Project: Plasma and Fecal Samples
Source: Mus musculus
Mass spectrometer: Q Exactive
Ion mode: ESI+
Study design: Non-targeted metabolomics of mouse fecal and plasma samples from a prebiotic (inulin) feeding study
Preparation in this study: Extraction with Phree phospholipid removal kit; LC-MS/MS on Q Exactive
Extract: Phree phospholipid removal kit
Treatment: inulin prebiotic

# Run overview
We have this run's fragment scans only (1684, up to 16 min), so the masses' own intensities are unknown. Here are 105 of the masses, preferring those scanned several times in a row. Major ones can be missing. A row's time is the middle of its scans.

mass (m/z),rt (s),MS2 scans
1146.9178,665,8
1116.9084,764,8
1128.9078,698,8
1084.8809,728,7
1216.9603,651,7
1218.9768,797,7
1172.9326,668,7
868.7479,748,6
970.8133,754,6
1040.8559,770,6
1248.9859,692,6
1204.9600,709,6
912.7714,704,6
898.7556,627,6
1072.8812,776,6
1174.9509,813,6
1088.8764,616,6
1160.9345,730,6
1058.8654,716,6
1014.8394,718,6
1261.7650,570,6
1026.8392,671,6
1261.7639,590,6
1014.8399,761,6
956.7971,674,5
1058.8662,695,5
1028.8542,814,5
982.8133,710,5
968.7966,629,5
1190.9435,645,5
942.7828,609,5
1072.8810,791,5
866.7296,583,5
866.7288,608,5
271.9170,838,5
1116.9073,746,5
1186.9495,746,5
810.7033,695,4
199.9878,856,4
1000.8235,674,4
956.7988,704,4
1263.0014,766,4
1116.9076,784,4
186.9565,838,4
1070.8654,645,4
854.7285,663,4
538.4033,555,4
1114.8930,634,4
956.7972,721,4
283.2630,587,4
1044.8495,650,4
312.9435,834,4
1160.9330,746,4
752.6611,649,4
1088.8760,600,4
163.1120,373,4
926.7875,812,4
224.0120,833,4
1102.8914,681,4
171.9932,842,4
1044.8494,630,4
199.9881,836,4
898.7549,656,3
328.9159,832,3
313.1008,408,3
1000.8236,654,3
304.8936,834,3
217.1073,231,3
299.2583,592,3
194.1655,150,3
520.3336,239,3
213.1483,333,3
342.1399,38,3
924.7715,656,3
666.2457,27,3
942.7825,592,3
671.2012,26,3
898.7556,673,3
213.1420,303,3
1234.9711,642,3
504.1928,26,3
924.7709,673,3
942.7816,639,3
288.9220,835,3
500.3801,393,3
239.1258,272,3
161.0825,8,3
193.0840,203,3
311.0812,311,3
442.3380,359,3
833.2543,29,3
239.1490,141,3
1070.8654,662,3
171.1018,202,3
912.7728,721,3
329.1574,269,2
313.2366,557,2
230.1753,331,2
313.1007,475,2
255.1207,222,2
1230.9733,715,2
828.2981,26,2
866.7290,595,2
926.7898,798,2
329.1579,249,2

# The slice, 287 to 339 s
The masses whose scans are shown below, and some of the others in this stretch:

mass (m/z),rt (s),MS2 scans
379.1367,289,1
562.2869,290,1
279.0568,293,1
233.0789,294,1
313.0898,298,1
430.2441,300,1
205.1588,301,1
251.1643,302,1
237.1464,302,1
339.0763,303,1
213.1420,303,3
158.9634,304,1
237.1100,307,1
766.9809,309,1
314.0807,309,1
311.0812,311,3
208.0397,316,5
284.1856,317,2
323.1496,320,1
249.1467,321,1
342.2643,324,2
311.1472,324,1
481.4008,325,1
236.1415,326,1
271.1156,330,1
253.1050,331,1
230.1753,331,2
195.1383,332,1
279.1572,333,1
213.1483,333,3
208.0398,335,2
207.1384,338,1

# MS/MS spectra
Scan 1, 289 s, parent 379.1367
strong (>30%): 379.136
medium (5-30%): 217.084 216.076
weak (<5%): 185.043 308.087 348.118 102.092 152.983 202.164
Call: Likely formula C17H24O8 ([M+Na]+, ion C17H24NaO8+). (p = 0.98). Class: Organooxygen compounds.
Possible structures for C17H24O8 [M+Na]+ (probability):
- 44% Acantrifoside E, CC=Cc1cc(OC)c(OC2OC(CO)C(O)C(O)C2O)c(OC)c1
- 56% something else
Peaks:
- 379.136 precursor
- 217.084 C11H14NaO3+
- 216.076 C11H13NaO3+•
- 185.043 C6H10NaO5+

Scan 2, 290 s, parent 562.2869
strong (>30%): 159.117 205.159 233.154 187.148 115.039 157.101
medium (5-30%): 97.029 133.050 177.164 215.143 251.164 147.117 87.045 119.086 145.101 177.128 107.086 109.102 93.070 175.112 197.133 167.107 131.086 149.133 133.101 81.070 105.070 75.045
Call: Likely formula C26H40O12 ([M+NH4]+, ion C26H44NO12+). (p = 0.99).
Possible structures for C26H40O12 [M+NH4]+ (probability):
- 40% CC1=CCCC(COC2OC(COC3OCC(O)(CO)C3O)C(O)C(O)C2O)=CC2OC(=O)C(C)C2CC1
- 60% something else
Peaks:
- 251.164 C15H23O3+
- 233.154 C15H21O2+
- 215.143 C15H19O+
- 205.159 C14H21O+
- 197.133 C15H17+
- 187.148 C14H19+
- 177.164 C13H21+
- 177.128 C12H17O+
- 175.112 C12H15O+
- 167.107 C10H15O2+
- 159.117 C12H15+
- 157.101 C12H13+
- 149.133 C11H17+
- 147.117 C11H15+
- 145.101 C11H13+
- 133.101 C10H13+
- 133.050 C5H9O4+
- 131.086 C10H11+
- 119.086 C9H11+
- 115.039 C5H7O3+
- 109.102 C8H13+
- 107.086 C8H11+
- 105.070 C8H9+
- 97.029 C5H5O2+
- 93.070 C7H9+
- 87.045 C4H7O2+
- 81.070 C6H9+
- 75.045 C3H7O2+

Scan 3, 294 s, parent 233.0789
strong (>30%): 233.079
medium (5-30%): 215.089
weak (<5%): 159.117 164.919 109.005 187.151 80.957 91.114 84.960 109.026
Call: Ion formula probably C11H14NaO4+. This scan alone may not settle the call.

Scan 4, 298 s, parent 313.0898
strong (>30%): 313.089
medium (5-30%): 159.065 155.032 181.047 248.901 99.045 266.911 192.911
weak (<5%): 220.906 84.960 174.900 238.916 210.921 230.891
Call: Losses from the precursor: C5H8O4 to 181.047. By mass alone: 159.065 C7H11O4+, 99.045 C5H7O2+. Ranked ion formulas (unconfirmed): C12H18NaO8+ 0.19.

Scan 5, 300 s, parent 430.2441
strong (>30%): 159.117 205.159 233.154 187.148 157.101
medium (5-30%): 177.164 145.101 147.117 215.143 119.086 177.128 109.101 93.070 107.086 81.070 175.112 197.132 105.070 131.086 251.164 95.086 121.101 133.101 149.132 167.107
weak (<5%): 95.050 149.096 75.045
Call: sonchuside A, C21H32O8, [M+NH4]+, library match (level 2). SMILES CC1=CCC(OC2OC(CO)C(O)C(O)C2O)C(C)=CC2OC(=O)C(C)C2CC1 Isomers are not excluded. (Lipids and lipid-like molecules / Prenol lipids).
Peaks:
- 251.164 C15H23O3+
- 233.154 C15H21O2+
- 215.143 C15H19O+
- 205.159 C14H21O+
- 187.148 C14H19+
- 177.164 C13H21+
- 177.128 C12H17O+
- 175.112 C12H15O+
- 167.107 C10H15O2+
- 159.117 C12H15+
- 157.101 C12H13+
- 149.132 C11H17+
- 149.096 C10H13O+
- 147.117 C11H15+
- 145.101 C11H13+
- 133.101 C10H13+
- 131.086 C10H11+
- 121.101 C9H13+
- 119.086 C9H11+
- 109.101 C8H13+
- 107.086 C8H11+
- 105.070 C8H9+
- 95.050 C6H7O+
- 93.070 C7H9+
- 81.070 C6H9+
- 75.045 C3H7O2+

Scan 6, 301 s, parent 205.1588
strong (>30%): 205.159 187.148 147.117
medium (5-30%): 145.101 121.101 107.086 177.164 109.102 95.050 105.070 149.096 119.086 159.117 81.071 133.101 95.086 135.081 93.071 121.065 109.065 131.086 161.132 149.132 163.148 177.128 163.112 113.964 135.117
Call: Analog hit: 1-methyl-4-(6-methylhept-5-en-2-yl)-2,3-dioxabicyclo[2.2.2]oct-5-ene | CC(C)=CCCC(C)C12C=CC(C)(CC1)OO2 | [M+H-H2O]+ | delta -14.0157 | -CH2. Ion formula C14H21O+. Treat the relationship as a lead only.
Peaks:
- 205.159 precursor
- 187.148 C14H19+ loss of H2O
- 177.164 C13H21+ loss of CO
- 177.128 C12H17O+ loss of C2H4
- 163.148 C12H19+ loss of C2H2O
- 163.112 C11H15O+ loss of C3H6
- 161.132 C12H17+ loss of C2H4O
- 159.117 C12H15+ loss of C2H6O
- 149.132 C11H17+ loss of C3H4O
- 149.096 C10H13O+ loss of C4H8
- 147.117 C11H15+ loss of C3H6O
- 145.101 C11H13+ loss of C3H8O
- 135.117 C10H15+ loss of C4H6O
- 135.081 C9H11O+ loss of C5H10
- 133.101 C10H13+ loss of C4H8O
- 131.086 C10H11+ loss of C4H10O
- 121.101 C9H13+ loss of C5H8O
- 121.065 C8H9O+ loss of C6H12
- 119.086 C9H11+ loss of C5H10O
- 109.102 C8H13+ loss of C6H8O
- 109.065 C7H9O+ loss of C7H12
- 107.086 C8H11+ loss of C6H10O
- 105.070 C8H9+
- 95.086 C7H11+
- 95.050 C6H7O+
- 93.071 C7H9+
- 81.071 C6H9+

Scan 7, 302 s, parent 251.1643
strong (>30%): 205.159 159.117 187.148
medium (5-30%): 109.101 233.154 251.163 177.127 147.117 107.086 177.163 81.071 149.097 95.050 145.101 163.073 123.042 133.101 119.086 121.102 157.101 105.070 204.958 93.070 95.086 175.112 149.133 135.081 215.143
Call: Likely formula C15H22O3 ([M+H]+, ion C15H23O3+). (p = 0.81). Class: Prenol lipids.
Peaks:
- 251.163 precursor
- 233.154 C15H21O2+ loss of H2O
- 215.143 C15H19O+ loss of 2 H2O
- 205.159 C14H21O+ loss of CH2O2
- 187.148 C14H19+ loss of CH2O2 + H2O
- 177.163 C13H21+ loss of C2H2O3
- 177.127 C12H17O+ loss of C3H6O2
- 175.112 C12H15O+ loss of C3H8O2
- 159.117 C12H15+ loss of C3H8O3
- 157.101 C12H13+
- 149.133 C11H17+
- 149.097 C10H13O+
- 147.117 C11H15+
- 145.101 C11H13+
- 135.081 C9H11O+
- 133.101 C10H13+
- 121.102 C9H13+
- 119.086 C9H11+
- 109.101 C8H13+
- 107.086 C8H11+
- 105.070 C8H9+
- 95.086 C7H11+
- 95.050 C6H7O+
- 93.070 C7H9+
- 81.071 C6H9+

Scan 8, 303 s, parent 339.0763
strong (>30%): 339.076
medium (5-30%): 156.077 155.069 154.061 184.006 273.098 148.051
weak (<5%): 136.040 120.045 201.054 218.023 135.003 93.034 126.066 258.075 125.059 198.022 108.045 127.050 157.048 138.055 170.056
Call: Likely formula C13H14N4O5S ([M+H]+, ion C13H15N4O5S+). (p = 1.00). Class: Benzene and substituted derivatives.
Possible structures for C13H14N4O5S [M+H]+ (probability):
- 49% COc1cc(NS(=O)(=O)c2ccc(NC=O)cc2)nc(OC)n1
- 6% COc1cc(OC)nc(NS(=O)(=O)c2ccc(NC=O)cc2)n1 (in silico)
- 45% something else
Peaks:
- 339.076 precursor
- 273.098 C13H13N4O3+ loss of H2O2S
- 198.022 C8H8NO3S+
- 184.006 C7H6NO3S+
- 170.056 C6H8N3O3+
- 156.077 C6H10N3O2+
- 155.069 C6H9N3O2+•
- 154.061 C6H8N3O2+
- 148.051 C7H6N3O+
- 138.055 C7H8NO2+
- 136.040 C7H6NO2+
- 135.003 C2H3N2O5+
- 127.050 C5H7N2O2+
- 126.066 C5H8N3O+
- 120.045 C7H6NO+
- 108.045 C6H6NO+
- 93.034 C6H5O+

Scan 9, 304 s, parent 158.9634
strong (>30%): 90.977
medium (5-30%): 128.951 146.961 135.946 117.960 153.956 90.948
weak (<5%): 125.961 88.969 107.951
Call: Likely salt cluster ion. (p = 0.80)

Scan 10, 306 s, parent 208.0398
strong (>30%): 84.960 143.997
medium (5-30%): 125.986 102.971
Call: Probably not a sample metabolite as such: calcium adduct ion, CaC7H10N3O2+. (p = 0.80)

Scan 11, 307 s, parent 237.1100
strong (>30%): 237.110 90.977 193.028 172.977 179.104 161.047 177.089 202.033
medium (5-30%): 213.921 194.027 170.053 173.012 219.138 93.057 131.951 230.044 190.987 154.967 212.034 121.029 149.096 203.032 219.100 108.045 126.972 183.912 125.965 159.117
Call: Ion formula probably C11H18NaO4+. This scan alone may not settle the call.

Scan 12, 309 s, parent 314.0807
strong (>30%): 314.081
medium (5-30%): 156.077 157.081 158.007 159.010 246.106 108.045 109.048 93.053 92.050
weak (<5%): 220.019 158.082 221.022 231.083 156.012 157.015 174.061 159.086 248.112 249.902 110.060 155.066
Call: By mass alone: 156.077 C6H10N3O2+, 108.045 C6H6NO+, 92.050 C6H6N+.

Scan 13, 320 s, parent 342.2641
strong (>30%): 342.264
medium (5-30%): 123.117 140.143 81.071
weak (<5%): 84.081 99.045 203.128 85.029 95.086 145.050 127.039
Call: Composition C19H36NO4+; not identified further. (p = 1.00). Class: Fatty Acyls.
Peaks:
- 342.264 precursor
- 203.128 C10H19O4+
- 145.050 C6H9O4+
- 140.143 C9H18N+
- 127.039 C6H7O3+
- 123.117 C9H15+
- 99.045 C5H7O2+
- 95.086 C7H11+
- 85.029 C4H5O2+
- 84.081 C5H10N+
- 81.071 C6H9+

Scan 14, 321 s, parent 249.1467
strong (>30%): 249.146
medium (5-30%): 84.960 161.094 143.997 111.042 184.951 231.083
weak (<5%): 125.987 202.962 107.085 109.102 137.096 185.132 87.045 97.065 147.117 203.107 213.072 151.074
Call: Ion formula probably C13H22NaO3+.

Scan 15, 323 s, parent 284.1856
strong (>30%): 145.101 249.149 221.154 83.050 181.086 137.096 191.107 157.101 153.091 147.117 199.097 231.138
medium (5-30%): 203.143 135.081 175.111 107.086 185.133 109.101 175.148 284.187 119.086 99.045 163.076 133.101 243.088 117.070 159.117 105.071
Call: Composition C15H26NO4+; not identified further. (p = 0.99).
Peaks:
- 284.187 precursor
- 249.149 C15H21O3+ loss of H2O + NH3
- 231.138 C15H19O2+ loss of 2 H2O + NH3
- 221.154 C14H21O2+ loss of CH5NO2
- 203.143 C14H19O+
- 199.097 C10H15O4+ loss of C5H11N
- 191.107 C12H15O2+
- 185.133 C14H17+
- 181.086 C10H13O3+
- 175.148 C13H19+
- 175.111 C12H15O+
- 159.117 C12H15+
- 157.101 C12H13+
- 153.091 C9H13O2+
- 147.117 C11H15+
- 145.101 C11H13+
- 137.096 C9H13O+
- 135.081 C9H11O+
- 133.101 C10H13+
- 119.086 C9H11+
- 117.070 C9H9+
- 109.101 C8H13+
- 107.086 C8H11+
- 105.071 C8H9+
- 99.045 C5H7O2+
- 83.050 C5H7O+

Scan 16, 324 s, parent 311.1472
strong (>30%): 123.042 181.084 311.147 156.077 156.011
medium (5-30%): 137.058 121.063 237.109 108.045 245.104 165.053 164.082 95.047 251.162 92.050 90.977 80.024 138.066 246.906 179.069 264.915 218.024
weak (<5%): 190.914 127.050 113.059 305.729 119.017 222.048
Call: Ion formula probably C14H24NaO6+. The call may need more than this one scan. (p = 0.58).
Peaks:
- 311.147 precursor
- 237.109 C11H18NaO4+ loss of C3H6O2
- 181.084 C8H14NaO3+
- 179.069 C8H12NaO3+
- 165.053 C7H10NaO3+
- 137.058 C6H10NaO2+
- 123.042 C5H8NaO2+
- 121.063 C6H10NaO+
- 113.059 C6H9O2+
- 95.047 C4H8NaO+

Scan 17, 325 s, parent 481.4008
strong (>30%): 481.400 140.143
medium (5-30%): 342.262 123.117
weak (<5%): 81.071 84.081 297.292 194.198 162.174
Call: Putatively Bis(2,2,6,6-tetramethyl-4-piperidyl)sebacate (C28H52N2O4, [M+H]+): C(CCCCC(=O)OC1CC(C)(C)NC(C)(C)C1)CCCC(=O)OC1CC(C)(C)NC(C)(C)C1. Compound class: Lipids and lipid-like molecules / Fatty Acyls.
Peaks:
- 481.400 precursor
- 140.143 C9H18N+ (piece *C1CC(C)(C)NC(C)(C)C1)
- 123.117 C9H15+
- 84.081 C5H10N+ tetrahydropyridinium (piperidine type)
- 81.071 C6H9+

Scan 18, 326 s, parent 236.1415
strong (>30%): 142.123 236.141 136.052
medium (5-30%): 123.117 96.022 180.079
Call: By mass alone: 142.123 C8H16NO+, 123.117 C9H15+.

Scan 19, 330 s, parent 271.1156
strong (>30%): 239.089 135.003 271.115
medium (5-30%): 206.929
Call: Ion formula probably C11H20NaO6+. (p = 0.85).
Peaks:
- 271.115 precursor
- 239.089 C10H16NaO5+ loss of CH4O

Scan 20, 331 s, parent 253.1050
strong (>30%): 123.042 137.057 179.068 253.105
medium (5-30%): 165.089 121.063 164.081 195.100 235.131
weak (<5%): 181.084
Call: Ion formula probably C11H18NaO5+. (p = 0.64).
Peaks:
- 253.105 precursor
- 195.100 C9H16NaO3+ loss of C2H2O2
- 181.084 C8H14NaO3+ loss of C3H4O2
- 179.068 C8H12NaO3+ loss of C3H6O2
- 165.089 C8H14NaO2+ loss of C3H4O3
- 137.057 C6H10NaO2+
- 123.042 C5H8NaO2+
- 121.063 C6H10NaO+

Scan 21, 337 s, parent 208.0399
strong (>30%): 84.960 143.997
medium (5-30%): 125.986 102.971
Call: Probably not a sample metabolite as such: calcium adduct ion, CaC7H10N3O2+. (p = 0.80)

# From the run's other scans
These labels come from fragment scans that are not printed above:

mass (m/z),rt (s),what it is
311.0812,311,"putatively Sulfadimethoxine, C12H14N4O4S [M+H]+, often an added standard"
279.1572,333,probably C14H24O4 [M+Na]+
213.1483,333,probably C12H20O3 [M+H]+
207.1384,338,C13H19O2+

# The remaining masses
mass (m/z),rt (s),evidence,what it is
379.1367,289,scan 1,probably C17H24O8 [M+Na]+
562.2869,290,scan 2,probably C26H40O12 [M+NH4]+
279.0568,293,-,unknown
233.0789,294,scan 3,tentatively C11H14NaO4+
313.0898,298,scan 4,unknown
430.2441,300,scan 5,"putatively sonchuside A or an isomer, C21H32O8 [M+NH4]+"
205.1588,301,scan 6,C14H21O+
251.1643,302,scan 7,probably C15H22O3 [M+H]+
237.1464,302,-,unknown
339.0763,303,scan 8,probably C13H14N4O5S [M+H]+
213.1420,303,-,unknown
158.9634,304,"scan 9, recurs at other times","probably a salt cluster ion (perhaps background, or a peak's tail)"
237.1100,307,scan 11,tentatively C11H18NaO4+
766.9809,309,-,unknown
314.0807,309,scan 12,unknown
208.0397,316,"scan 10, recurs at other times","probably a calcium adduct ion (perhaps background, or a peak's tail)"
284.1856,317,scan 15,C15H26NO4+
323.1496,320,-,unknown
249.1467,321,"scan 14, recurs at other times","tentatively C13H22NaO3+ (perhaps background, or a peak's tail)"
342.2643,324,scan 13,C19H36NO4+
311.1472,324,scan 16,tentatively C14H24NaO6+
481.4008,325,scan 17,"putatively Bis(2,2,6,6-tetramethyl-4-piperidyl)sebacate, C28H52N2O4 [M+H]+, usually a lab contaminant"
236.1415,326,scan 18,unknown
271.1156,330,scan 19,tentatively C11H20NaO6+
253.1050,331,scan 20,tentatively C11H18NaO5+
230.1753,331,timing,probably [M+NH4]+ of the molecule that gives 213.1483 (C12H20O3)
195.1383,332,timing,probably [M+H-H2O]+ of the molecule that gives 213.1483 (C12H20O3)
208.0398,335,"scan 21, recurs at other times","probably a calcium adduct ion (perhaps background, or a peak's tail)"

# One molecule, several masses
- At 333 s, 3 masses probably come from one molecule, C12H20O3: 213.1483 [M+H]+, 230.1753 [M+NH4]+ and 195.1383 [M+H-H2O]+.